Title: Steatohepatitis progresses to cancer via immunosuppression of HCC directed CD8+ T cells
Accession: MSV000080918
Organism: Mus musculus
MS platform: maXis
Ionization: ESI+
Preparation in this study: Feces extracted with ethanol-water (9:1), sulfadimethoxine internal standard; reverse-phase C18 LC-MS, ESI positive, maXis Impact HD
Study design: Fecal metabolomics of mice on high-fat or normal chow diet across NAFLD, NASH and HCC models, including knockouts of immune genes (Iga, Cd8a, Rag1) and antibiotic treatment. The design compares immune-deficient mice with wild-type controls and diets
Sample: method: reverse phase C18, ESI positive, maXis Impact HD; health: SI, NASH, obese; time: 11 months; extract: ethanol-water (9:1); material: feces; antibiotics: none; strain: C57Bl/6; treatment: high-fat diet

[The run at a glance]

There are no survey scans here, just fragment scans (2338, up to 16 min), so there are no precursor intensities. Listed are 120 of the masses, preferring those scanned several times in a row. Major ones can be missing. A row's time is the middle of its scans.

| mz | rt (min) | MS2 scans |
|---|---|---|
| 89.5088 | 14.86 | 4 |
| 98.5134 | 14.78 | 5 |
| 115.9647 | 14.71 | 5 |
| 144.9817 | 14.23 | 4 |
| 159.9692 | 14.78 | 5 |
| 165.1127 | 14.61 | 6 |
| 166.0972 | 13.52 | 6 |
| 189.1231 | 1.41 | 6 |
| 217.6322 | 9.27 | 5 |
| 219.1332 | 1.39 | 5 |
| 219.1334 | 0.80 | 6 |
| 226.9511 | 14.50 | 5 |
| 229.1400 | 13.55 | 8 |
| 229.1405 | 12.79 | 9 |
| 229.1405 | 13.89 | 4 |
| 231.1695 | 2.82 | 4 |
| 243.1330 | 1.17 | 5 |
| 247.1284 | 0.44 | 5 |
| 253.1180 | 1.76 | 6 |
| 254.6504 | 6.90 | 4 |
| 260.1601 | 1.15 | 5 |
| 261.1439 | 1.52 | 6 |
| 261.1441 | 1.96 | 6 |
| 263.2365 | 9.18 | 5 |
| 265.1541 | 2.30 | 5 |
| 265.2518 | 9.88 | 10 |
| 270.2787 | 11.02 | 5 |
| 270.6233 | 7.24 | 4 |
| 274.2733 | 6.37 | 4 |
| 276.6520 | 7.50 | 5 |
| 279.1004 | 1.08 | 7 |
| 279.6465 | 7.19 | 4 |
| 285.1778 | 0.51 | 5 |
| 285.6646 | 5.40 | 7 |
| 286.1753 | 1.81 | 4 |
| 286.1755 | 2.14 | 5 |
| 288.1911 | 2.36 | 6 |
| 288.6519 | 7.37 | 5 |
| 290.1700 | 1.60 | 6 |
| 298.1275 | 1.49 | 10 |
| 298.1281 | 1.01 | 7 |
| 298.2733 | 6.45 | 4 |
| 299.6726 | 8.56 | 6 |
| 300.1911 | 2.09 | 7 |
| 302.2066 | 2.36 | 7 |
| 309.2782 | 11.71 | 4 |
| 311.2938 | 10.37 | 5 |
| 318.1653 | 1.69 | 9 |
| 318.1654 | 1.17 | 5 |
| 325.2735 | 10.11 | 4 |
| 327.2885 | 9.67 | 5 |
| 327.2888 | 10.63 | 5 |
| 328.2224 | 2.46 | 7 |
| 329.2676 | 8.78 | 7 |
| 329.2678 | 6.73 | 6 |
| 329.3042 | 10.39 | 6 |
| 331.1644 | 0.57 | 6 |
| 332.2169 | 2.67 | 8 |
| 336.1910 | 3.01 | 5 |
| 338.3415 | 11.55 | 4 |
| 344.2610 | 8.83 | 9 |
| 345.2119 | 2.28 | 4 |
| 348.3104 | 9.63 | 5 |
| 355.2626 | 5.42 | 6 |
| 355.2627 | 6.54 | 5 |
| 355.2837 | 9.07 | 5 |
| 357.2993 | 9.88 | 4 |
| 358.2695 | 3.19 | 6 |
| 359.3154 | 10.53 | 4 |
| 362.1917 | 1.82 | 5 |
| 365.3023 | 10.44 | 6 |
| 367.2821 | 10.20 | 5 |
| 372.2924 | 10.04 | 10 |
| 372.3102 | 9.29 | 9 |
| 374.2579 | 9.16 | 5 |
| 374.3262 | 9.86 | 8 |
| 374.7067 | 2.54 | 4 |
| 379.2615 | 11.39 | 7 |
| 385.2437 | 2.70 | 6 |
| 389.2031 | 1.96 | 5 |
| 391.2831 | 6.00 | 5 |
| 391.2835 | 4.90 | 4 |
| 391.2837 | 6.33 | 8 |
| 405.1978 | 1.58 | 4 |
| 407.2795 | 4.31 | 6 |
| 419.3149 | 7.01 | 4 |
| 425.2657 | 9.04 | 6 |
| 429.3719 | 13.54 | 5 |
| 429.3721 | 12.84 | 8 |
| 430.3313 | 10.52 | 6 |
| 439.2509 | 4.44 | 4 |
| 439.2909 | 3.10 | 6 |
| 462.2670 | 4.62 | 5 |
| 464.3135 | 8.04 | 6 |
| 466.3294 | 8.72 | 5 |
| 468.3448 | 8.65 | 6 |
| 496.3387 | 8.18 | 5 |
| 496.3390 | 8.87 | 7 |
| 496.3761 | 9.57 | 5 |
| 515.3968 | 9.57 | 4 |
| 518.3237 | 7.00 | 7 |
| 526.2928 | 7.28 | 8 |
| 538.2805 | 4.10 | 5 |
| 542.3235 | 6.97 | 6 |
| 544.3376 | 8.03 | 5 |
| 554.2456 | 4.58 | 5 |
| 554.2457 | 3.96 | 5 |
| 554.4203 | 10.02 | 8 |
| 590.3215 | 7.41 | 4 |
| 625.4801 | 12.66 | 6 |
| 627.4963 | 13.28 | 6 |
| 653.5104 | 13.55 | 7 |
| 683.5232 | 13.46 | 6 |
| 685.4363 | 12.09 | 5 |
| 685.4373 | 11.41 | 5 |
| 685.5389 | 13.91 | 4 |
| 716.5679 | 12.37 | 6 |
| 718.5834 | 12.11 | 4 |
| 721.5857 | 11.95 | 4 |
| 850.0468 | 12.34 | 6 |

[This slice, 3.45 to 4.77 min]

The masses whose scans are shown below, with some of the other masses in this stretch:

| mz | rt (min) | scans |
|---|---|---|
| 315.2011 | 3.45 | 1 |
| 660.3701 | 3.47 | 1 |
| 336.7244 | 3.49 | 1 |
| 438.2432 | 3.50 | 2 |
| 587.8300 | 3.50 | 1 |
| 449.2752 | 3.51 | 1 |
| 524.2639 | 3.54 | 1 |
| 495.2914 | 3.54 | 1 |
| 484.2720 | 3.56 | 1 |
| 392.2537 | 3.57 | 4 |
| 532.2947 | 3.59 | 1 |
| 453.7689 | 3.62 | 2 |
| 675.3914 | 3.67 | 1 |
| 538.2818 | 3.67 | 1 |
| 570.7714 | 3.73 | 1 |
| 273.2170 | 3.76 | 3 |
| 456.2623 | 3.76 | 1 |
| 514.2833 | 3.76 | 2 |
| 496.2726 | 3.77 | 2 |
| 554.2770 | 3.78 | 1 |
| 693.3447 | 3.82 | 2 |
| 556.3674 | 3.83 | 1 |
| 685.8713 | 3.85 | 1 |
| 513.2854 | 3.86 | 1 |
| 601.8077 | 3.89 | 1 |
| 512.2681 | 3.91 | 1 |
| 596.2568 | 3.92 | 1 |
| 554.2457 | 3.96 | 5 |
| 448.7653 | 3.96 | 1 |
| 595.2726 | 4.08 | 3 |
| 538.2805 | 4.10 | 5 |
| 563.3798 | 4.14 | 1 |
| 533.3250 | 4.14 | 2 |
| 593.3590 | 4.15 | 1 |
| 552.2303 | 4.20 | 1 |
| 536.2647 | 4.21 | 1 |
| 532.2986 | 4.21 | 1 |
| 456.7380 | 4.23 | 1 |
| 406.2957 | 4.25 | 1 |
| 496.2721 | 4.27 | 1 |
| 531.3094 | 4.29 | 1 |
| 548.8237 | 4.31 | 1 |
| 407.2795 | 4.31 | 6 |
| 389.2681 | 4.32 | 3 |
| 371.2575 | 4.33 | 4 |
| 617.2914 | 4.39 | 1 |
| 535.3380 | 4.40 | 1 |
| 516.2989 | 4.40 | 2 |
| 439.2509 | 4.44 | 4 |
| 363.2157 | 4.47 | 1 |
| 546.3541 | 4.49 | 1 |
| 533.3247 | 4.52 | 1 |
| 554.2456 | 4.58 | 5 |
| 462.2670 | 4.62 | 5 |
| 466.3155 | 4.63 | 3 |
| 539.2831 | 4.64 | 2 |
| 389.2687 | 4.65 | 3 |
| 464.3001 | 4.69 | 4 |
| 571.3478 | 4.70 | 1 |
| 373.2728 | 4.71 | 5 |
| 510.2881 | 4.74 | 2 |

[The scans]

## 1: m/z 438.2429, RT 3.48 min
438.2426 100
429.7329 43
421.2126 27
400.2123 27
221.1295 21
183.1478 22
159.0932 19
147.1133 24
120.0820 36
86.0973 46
Fragments with one fitting formula: 147.1133 C6H15N2O2+.

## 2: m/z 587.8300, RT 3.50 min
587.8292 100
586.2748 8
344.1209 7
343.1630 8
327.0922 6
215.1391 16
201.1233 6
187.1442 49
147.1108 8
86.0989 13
Unassigned.

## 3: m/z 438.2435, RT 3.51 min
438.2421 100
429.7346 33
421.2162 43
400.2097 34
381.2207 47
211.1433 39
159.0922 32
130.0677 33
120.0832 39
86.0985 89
Fragments with one fitting formula: 159.0922 C10H11N2+. Commonly read as 159.0922 (tryptophan immonium), though other structures fit.

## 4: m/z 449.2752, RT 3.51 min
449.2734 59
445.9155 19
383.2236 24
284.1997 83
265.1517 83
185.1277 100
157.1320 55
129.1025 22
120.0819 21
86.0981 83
Fragments with one fitting formula: 129.1025 C6H13N2O+.

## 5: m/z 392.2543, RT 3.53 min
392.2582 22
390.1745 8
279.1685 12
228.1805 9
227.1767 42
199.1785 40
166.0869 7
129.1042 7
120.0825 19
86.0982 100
The ion is C21H34N3O4+. This scan alone may not settle the call. Some main peaks are unassigned, so the spectrum may be mixed.

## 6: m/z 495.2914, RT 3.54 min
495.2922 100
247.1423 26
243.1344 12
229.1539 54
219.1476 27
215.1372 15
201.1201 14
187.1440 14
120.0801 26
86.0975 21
Not annotated.

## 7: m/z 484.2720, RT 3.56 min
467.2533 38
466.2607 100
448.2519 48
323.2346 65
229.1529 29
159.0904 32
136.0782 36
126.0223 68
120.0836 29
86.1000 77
Ion formula probably C25H42NO6S+.

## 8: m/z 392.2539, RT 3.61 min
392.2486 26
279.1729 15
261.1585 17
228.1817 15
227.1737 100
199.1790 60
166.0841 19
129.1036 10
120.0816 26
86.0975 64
The ion is C21H34N3O4+. This scan alone may not settle the call.

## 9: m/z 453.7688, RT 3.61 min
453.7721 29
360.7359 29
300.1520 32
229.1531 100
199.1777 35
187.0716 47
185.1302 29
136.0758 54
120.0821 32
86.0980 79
Fragments with one fitting formula: 136.0758 C8H10NO+. Commonly read as 136.0758 (tyrosine immonium), though other structures fit.

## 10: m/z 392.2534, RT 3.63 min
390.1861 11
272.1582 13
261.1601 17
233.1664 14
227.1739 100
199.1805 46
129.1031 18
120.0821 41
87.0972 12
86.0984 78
Ion formula probably C21H34N3O4+.

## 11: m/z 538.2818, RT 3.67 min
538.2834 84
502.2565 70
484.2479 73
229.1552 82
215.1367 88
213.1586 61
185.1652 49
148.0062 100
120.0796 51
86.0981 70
The ion is C26H45NNaO7S+. This scan alone may not settle the call.

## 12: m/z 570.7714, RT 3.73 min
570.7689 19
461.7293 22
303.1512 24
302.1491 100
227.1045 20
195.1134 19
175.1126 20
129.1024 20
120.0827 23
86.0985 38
Fragments with one fitting formula: 129.1024 C6H13N2O+.

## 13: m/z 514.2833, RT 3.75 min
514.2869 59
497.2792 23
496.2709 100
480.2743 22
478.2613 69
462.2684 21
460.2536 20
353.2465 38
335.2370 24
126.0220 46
Precursor loses 3 H2O to 460.2536.

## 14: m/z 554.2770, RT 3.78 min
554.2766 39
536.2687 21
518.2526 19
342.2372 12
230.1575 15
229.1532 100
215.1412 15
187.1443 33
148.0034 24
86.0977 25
The ion is C26H45NNaO8S+. This scan alone may not settle the call.

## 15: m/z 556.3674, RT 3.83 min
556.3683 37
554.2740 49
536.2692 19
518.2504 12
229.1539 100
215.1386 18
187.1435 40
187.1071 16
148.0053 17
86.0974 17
No confident match or formula.

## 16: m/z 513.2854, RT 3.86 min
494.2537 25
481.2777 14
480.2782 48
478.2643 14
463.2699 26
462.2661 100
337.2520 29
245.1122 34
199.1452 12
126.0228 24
No annotation.

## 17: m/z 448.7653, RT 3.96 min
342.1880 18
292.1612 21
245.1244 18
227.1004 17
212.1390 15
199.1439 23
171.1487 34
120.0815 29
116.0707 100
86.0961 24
Fragments with one fitting formula: 120.0815 C8H10N+, 116.0707 C5H10NO2+, 86.0961 C5H12N+. Commonly read as 120.0815 (phenylalanine immonium), 86.0961 (leucine or isoleucine immonium), though other structures fit.

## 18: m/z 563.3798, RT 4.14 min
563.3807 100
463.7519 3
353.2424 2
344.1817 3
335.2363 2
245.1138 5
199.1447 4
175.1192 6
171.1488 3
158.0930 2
Ion formula probably C30H51N4O6+. Estimated probability 0.77.
Assigned peaks:
- 158.0930 C6H12N3O2+
- 171.1488 C9H19N2O+
- 175.1192 C6H15N4O2+
- 199.1447 C10H19N2O2+
- 245.1138 C10H17N2O5+
- 344.1817 C15H26N3O6+
- 353.2424 C19H33N2O4+
- 563.3807 C30H51N4O6+ (precursor)

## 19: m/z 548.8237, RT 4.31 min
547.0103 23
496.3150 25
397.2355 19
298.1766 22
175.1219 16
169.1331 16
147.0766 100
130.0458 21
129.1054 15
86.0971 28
Fragments with one fitting formula: 147.0766 C5H11N2O3+, 86.0971 C5H12N+. Commonly read as 86.0971 (leucine or isoleucine immonium), though other structures fit.

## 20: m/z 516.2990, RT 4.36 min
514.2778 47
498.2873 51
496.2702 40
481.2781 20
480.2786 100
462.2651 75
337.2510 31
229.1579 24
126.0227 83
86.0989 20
Likely taurohyocholic acid, CC(CCC(=O)NCCS(=O)(=O)O)C1CCC2C3C(O)C(O)C4CC(O)CCC4(C)C3CCC12C or a close isomer (C26H45NO7S, [M+H]+). Estimated probability 0.76. Likely class: Steroids and steroid derivatives.
Structure candidates for C26H45NO7S [M+H]+, most likely first:
- taurohyocholic acid, CC(CCC(=O)NCCS(=O)(=O)O)C1CCC2C3C(O)C(O)C4CC(O)CCC4(C)C3CCC12C 0.25
- CC(CCC(=O)NCCS(=O)(=O)O)C1CCC2C3CC(O)C4CC(O)CCC4(C)C3CC(O)C12C 0.05
- CC(CCC(=O)NCCS(=O)(=O)O)C1CCC2C3(O)CCC4CC(O)CCC4(C)C3CC(O)C12C 0.03
- other 0.67
Assigned peaks:
- 126.0227 C2H8NO3S+
- 229.1579 C16H21O+
- 480.2786 C26H42NO5S+
- 498.2873 C26H44NO6S+

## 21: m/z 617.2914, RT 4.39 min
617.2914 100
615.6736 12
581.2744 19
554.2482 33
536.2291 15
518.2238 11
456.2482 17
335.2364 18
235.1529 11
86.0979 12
Formula C28H38F2N10O2S ([M+H]+), rings plus double bonds: 14. No structure assigned.
Assigned peaks:
- 235.1529 C12H24FOS+
- 536.2291 C27H30F2N8S+•
- 554.2482 C26H33FN9O2S+
- 581.2744 C28H35F2N10S+
- 617.2914 C28H39F2N10O2S+ (precursor)

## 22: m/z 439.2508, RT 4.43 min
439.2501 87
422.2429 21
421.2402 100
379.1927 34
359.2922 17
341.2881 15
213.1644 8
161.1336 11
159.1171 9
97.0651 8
Precursor loses H2O to 421.2402. Fragments with one fitting formula: 159.1171 C12H15+, 97.0651 C6H9O+.

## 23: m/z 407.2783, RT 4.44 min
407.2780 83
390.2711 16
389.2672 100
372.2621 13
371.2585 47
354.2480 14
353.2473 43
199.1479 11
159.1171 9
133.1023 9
The ion is C24H39O5+.

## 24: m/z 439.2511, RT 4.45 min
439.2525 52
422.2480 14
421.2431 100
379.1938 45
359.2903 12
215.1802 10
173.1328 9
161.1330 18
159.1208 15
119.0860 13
Ion formula probably C24H39O5S+.

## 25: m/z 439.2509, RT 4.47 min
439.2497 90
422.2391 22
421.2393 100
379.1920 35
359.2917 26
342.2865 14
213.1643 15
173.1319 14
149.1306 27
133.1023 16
Ion formula probably C24H39O5S+.

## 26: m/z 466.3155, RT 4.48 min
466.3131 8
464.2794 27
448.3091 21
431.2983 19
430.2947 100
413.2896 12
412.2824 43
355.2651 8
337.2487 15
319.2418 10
The ion is C26H44NO6+. This scan alone may not settle the call. Estimated probability 0.98.
Assigned peaks:
- 319.2418 C24H31+
- 412.2824 C23H40O6+•
- 413.2896 C23H41O6+
- 430.2947 C26H40NO4+
- 466.3131 C26H44NO6+ (precursor)

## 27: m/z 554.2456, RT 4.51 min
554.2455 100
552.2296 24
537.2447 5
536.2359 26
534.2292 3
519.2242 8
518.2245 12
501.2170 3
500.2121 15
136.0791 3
Precursor loses H2O to 536.2359, 2 H2O to 518.2245.

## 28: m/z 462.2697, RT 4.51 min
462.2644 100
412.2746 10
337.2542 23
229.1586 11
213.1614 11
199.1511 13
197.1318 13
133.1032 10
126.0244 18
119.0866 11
Unknown.

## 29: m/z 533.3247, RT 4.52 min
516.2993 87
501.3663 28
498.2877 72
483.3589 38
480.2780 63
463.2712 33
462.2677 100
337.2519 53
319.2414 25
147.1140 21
Level 3: C26H45NO7S | [M+NH4]+ | Taurocholic acid or isomer | CC(CCC(=O)NCCS(=O)(=O)O)C1CCC2C3C(O)CC4CC(O)CCC4(C)C3CC(O)C12C.
Assigned peaks:
- 462.2677 C26H40NO4S+
- 480.2780 C26H42NO5S+
- 498.2877 C26H44NO6S+
- 516.2993 C26H46NO7S+

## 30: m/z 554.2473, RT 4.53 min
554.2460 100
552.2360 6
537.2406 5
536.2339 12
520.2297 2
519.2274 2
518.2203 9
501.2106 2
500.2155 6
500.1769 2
Precursor loses 3 H2O to 500.2155.

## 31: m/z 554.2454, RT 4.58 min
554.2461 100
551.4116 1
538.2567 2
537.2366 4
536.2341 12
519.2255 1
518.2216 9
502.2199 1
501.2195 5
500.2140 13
Ranked ion formulas (unconfirmed): C23H40NO14+, score 0.69. Top candidate: [M+H]+ of C23H39NO14. Under C23H40NO14+: peaks explained: 536.2341 C23H38NO13+, 518.2216 C23H36NO12+, 500.2140 C23H34NO11+. Precursor loses 3 H2O to 500.2140.

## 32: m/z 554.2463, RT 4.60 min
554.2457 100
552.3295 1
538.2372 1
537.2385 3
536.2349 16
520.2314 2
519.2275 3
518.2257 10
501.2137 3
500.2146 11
Precursor loses 2 H2O to 518.2257, 3 H2O to 500.2146.

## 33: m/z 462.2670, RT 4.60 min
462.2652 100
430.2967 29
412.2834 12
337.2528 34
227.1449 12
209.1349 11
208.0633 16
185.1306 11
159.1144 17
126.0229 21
Ion formula probably C26H40NO4S+. Estimated probability 0.62.
Assigned peaks:
- 126.0229 C2H8NO3S+
- 208.0633 C7H14NO4S+
- 337.2528 C24H33O+
- 412.2834 C26H38NO3+
- 430.2967 C26H40NO4+
- 462.2652 C26H40NO4S+ (precursor)

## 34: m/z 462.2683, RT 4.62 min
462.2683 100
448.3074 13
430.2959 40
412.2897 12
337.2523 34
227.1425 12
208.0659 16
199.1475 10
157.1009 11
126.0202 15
Ion formula probably C26H40NO4S+. This scan alone may not settle the call. Estimated probability 0.86.
Assigned peaks:
- 157.1009 C12H13+
- 199.1475 C15H19+
- 227.1425 C16H19O+
- 337.2523 C24H33O+
- 430.2959 C26H40NO4+
- 462.2683 C26H40NO4S+ (precursor)

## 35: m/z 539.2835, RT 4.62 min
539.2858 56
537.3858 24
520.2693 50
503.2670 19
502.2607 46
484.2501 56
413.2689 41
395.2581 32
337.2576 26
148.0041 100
Likely Taurocholic acid, CC(CCC(=O)NCCS(=O)(=O)O)C1CCC2C3C(O)CC4CC(O)CCC4(C)C3CC(O)C12C or a close isomer (C26H45NO7S, [M+Na]+). Estimated probability 0.81. Likely class: Steroids and steroid derivatives. What was isolated is the M+1 isotope of that ion.

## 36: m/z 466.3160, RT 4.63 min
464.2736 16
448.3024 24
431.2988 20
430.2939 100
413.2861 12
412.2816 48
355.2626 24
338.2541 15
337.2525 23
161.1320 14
Tentatively glycohyocholic acid, CC(CCC(=O)NCC(=O)O)C1CCC2C3C(O)C(O)C4CC(O)CCC4(C)C3CCC12C or a related isomer (C26H43NO6, [M+H]+). Estimated probability 0.56. Likely class: Steroids and steroid derivatives.
Assigned peaks:
- 161.1320 C12H17+
- 337.2525 C24H33O+
- 338.2541 C16H36NO6+
- 355.2626 C24H35O2+
- 412.2816 C23H40O6+•
- 430.2939 C26H40NO4+

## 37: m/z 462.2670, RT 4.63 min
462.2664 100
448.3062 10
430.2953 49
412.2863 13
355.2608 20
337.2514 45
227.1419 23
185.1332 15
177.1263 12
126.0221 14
Ion formula probably C26H40NO4S+. Estimated probability 0.77.
Assigned peaks:
- 126.0221 C2H8NO3S+
- 185.1332 C14H17+
- 337.2514 C24H33O+
- 412.2863 C26H38NO3+
- 430.2953 C26H40NO4+
- 462.2664 C26H40NO4S+ (precursor)

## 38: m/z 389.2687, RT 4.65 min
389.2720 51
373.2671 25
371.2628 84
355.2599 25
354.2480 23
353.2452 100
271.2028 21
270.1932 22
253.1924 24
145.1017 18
Fragments with one fitting formula: 145.1017 C11H13+.

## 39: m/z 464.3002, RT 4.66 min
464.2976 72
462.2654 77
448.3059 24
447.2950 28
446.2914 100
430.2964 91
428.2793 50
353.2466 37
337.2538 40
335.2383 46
Precursor loses H2O to 446.2914, 2 H2O to 428.2793.

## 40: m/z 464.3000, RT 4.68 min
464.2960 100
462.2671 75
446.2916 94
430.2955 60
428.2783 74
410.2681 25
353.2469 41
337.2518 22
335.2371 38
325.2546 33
Precursor loses H2O to 446.2916, 3 H2O to 410.2681.

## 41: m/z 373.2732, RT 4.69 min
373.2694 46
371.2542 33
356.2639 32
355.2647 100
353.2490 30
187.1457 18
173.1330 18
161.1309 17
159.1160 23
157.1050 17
The ion is C24H37O3+.

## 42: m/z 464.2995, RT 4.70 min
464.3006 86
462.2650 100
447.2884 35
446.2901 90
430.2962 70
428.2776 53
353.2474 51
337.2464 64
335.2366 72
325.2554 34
Likely formula C26H41NO6 ([M+H]+, ion C26H42NO6+).

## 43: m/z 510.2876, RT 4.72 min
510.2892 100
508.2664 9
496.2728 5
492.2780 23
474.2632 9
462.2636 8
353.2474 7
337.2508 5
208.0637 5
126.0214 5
Ion formula probably C27H44NO6S+. Estimated probability 0.52.
Assigned peaks:
- 126.0214 C2H8NO3S+
- 208.0637 C7H14NO4S+
- 353.2474 C24H33O2+
- 492.2780 C27H42NO5S+
- 496.2728 C26H42NO6S+
- 510.2892 C27H44NO6S+ (precursor)

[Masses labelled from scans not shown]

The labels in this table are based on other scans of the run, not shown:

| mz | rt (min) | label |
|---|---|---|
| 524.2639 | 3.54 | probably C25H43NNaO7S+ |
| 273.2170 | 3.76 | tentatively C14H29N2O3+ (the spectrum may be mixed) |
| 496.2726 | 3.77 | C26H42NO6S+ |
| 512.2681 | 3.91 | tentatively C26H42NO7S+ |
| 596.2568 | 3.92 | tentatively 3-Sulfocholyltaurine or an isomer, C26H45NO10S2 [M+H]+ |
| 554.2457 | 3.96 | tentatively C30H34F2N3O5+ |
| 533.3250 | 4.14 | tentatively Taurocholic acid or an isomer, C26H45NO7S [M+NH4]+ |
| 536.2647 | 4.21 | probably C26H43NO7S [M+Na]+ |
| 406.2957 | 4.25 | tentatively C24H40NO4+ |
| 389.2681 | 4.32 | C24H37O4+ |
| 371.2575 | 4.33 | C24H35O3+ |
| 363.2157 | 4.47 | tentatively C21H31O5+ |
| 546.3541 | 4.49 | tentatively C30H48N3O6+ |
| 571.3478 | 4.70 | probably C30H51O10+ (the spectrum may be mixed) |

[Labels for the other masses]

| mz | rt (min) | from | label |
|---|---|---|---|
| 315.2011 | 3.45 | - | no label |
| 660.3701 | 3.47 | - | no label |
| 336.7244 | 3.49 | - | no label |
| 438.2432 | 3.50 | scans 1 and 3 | no label |
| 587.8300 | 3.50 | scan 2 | no label |
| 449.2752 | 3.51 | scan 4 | no label |
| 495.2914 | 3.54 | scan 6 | no label |
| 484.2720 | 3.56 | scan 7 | tentatively C25H42NO6S+ |
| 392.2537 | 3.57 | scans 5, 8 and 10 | probably C21H34N3O4+ (the spectrum may be mixed) |
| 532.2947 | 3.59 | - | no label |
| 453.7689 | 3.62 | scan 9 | no label |
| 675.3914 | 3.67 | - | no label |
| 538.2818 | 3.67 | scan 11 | probably C26H45NNaO7S+ |
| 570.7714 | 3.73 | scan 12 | no label |
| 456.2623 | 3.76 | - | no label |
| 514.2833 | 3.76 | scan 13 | no label |
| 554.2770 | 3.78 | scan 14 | probably C26H45NNaO8S+ |
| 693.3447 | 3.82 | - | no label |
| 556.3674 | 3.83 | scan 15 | no label |
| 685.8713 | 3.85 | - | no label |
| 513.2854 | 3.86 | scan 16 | no label |
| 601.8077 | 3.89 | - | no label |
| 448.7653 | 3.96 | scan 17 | no label |
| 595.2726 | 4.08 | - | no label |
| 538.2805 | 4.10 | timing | probably [M+Na]+ of the molecule that gives 533.3250 (tentatively Taurocholic acid or an isomer) |
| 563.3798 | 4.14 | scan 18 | tentatively C30H51N4O6+ |
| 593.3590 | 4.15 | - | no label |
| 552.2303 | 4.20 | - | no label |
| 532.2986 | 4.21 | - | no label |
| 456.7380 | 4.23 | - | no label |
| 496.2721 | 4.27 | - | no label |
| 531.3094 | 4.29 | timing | probably [M+NH4]+ of the molecule that gives 536.2647 (C26H43NO7S) |
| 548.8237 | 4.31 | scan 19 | no label |
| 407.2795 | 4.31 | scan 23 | probably C24H39O5+ |
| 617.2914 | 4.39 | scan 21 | probably C28H38F2N10O2S [M+H]+ |
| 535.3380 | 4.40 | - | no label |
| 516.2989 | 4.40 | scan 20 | likely taurohyocholic acid or an isomer, C26H45NO7S [M+H]+ |
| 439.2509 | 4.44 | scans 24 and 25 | tentatively C24H39O5S+ |
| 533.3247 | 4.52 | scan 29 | tentatively Taurocholic acid or an isomer, C26H45NO7S [M+NH4]+ |
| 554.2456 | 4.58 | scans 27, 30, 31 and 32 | no label |
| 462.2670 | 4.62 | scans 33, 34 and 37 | tentatively C26H40NO4S+ |
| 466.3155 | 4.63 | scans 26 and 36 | tentatively glycohyocholic acid or an isomer, C26H43NO6 [M+H]+ |
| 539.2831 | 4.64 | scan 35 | perhaps an isotope peak of C26H45NNaO7S+ |
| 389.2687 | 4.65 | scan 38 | no label |
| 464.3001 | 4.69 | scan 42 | probably C26H41NO6 [M+H]+ |
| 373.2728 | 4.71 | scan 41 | probably C24H37O3+ |
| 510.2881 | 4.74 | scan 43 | tentatively C27H44NO6S+ |

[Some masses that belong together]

- At 4.14 min, 2 masses probably come from one molecule, tentatively Taurocholic acid or an isomer (C26H45NO7S): 533.3250 [M+NH4]+ and 538.2805 [M+Na]+.
- At 4.21 min, 2 masses probably come from one molecule, C26H43NO7S: 536.2647 [M+Na]+ and 531.3094 [M+NH4]+.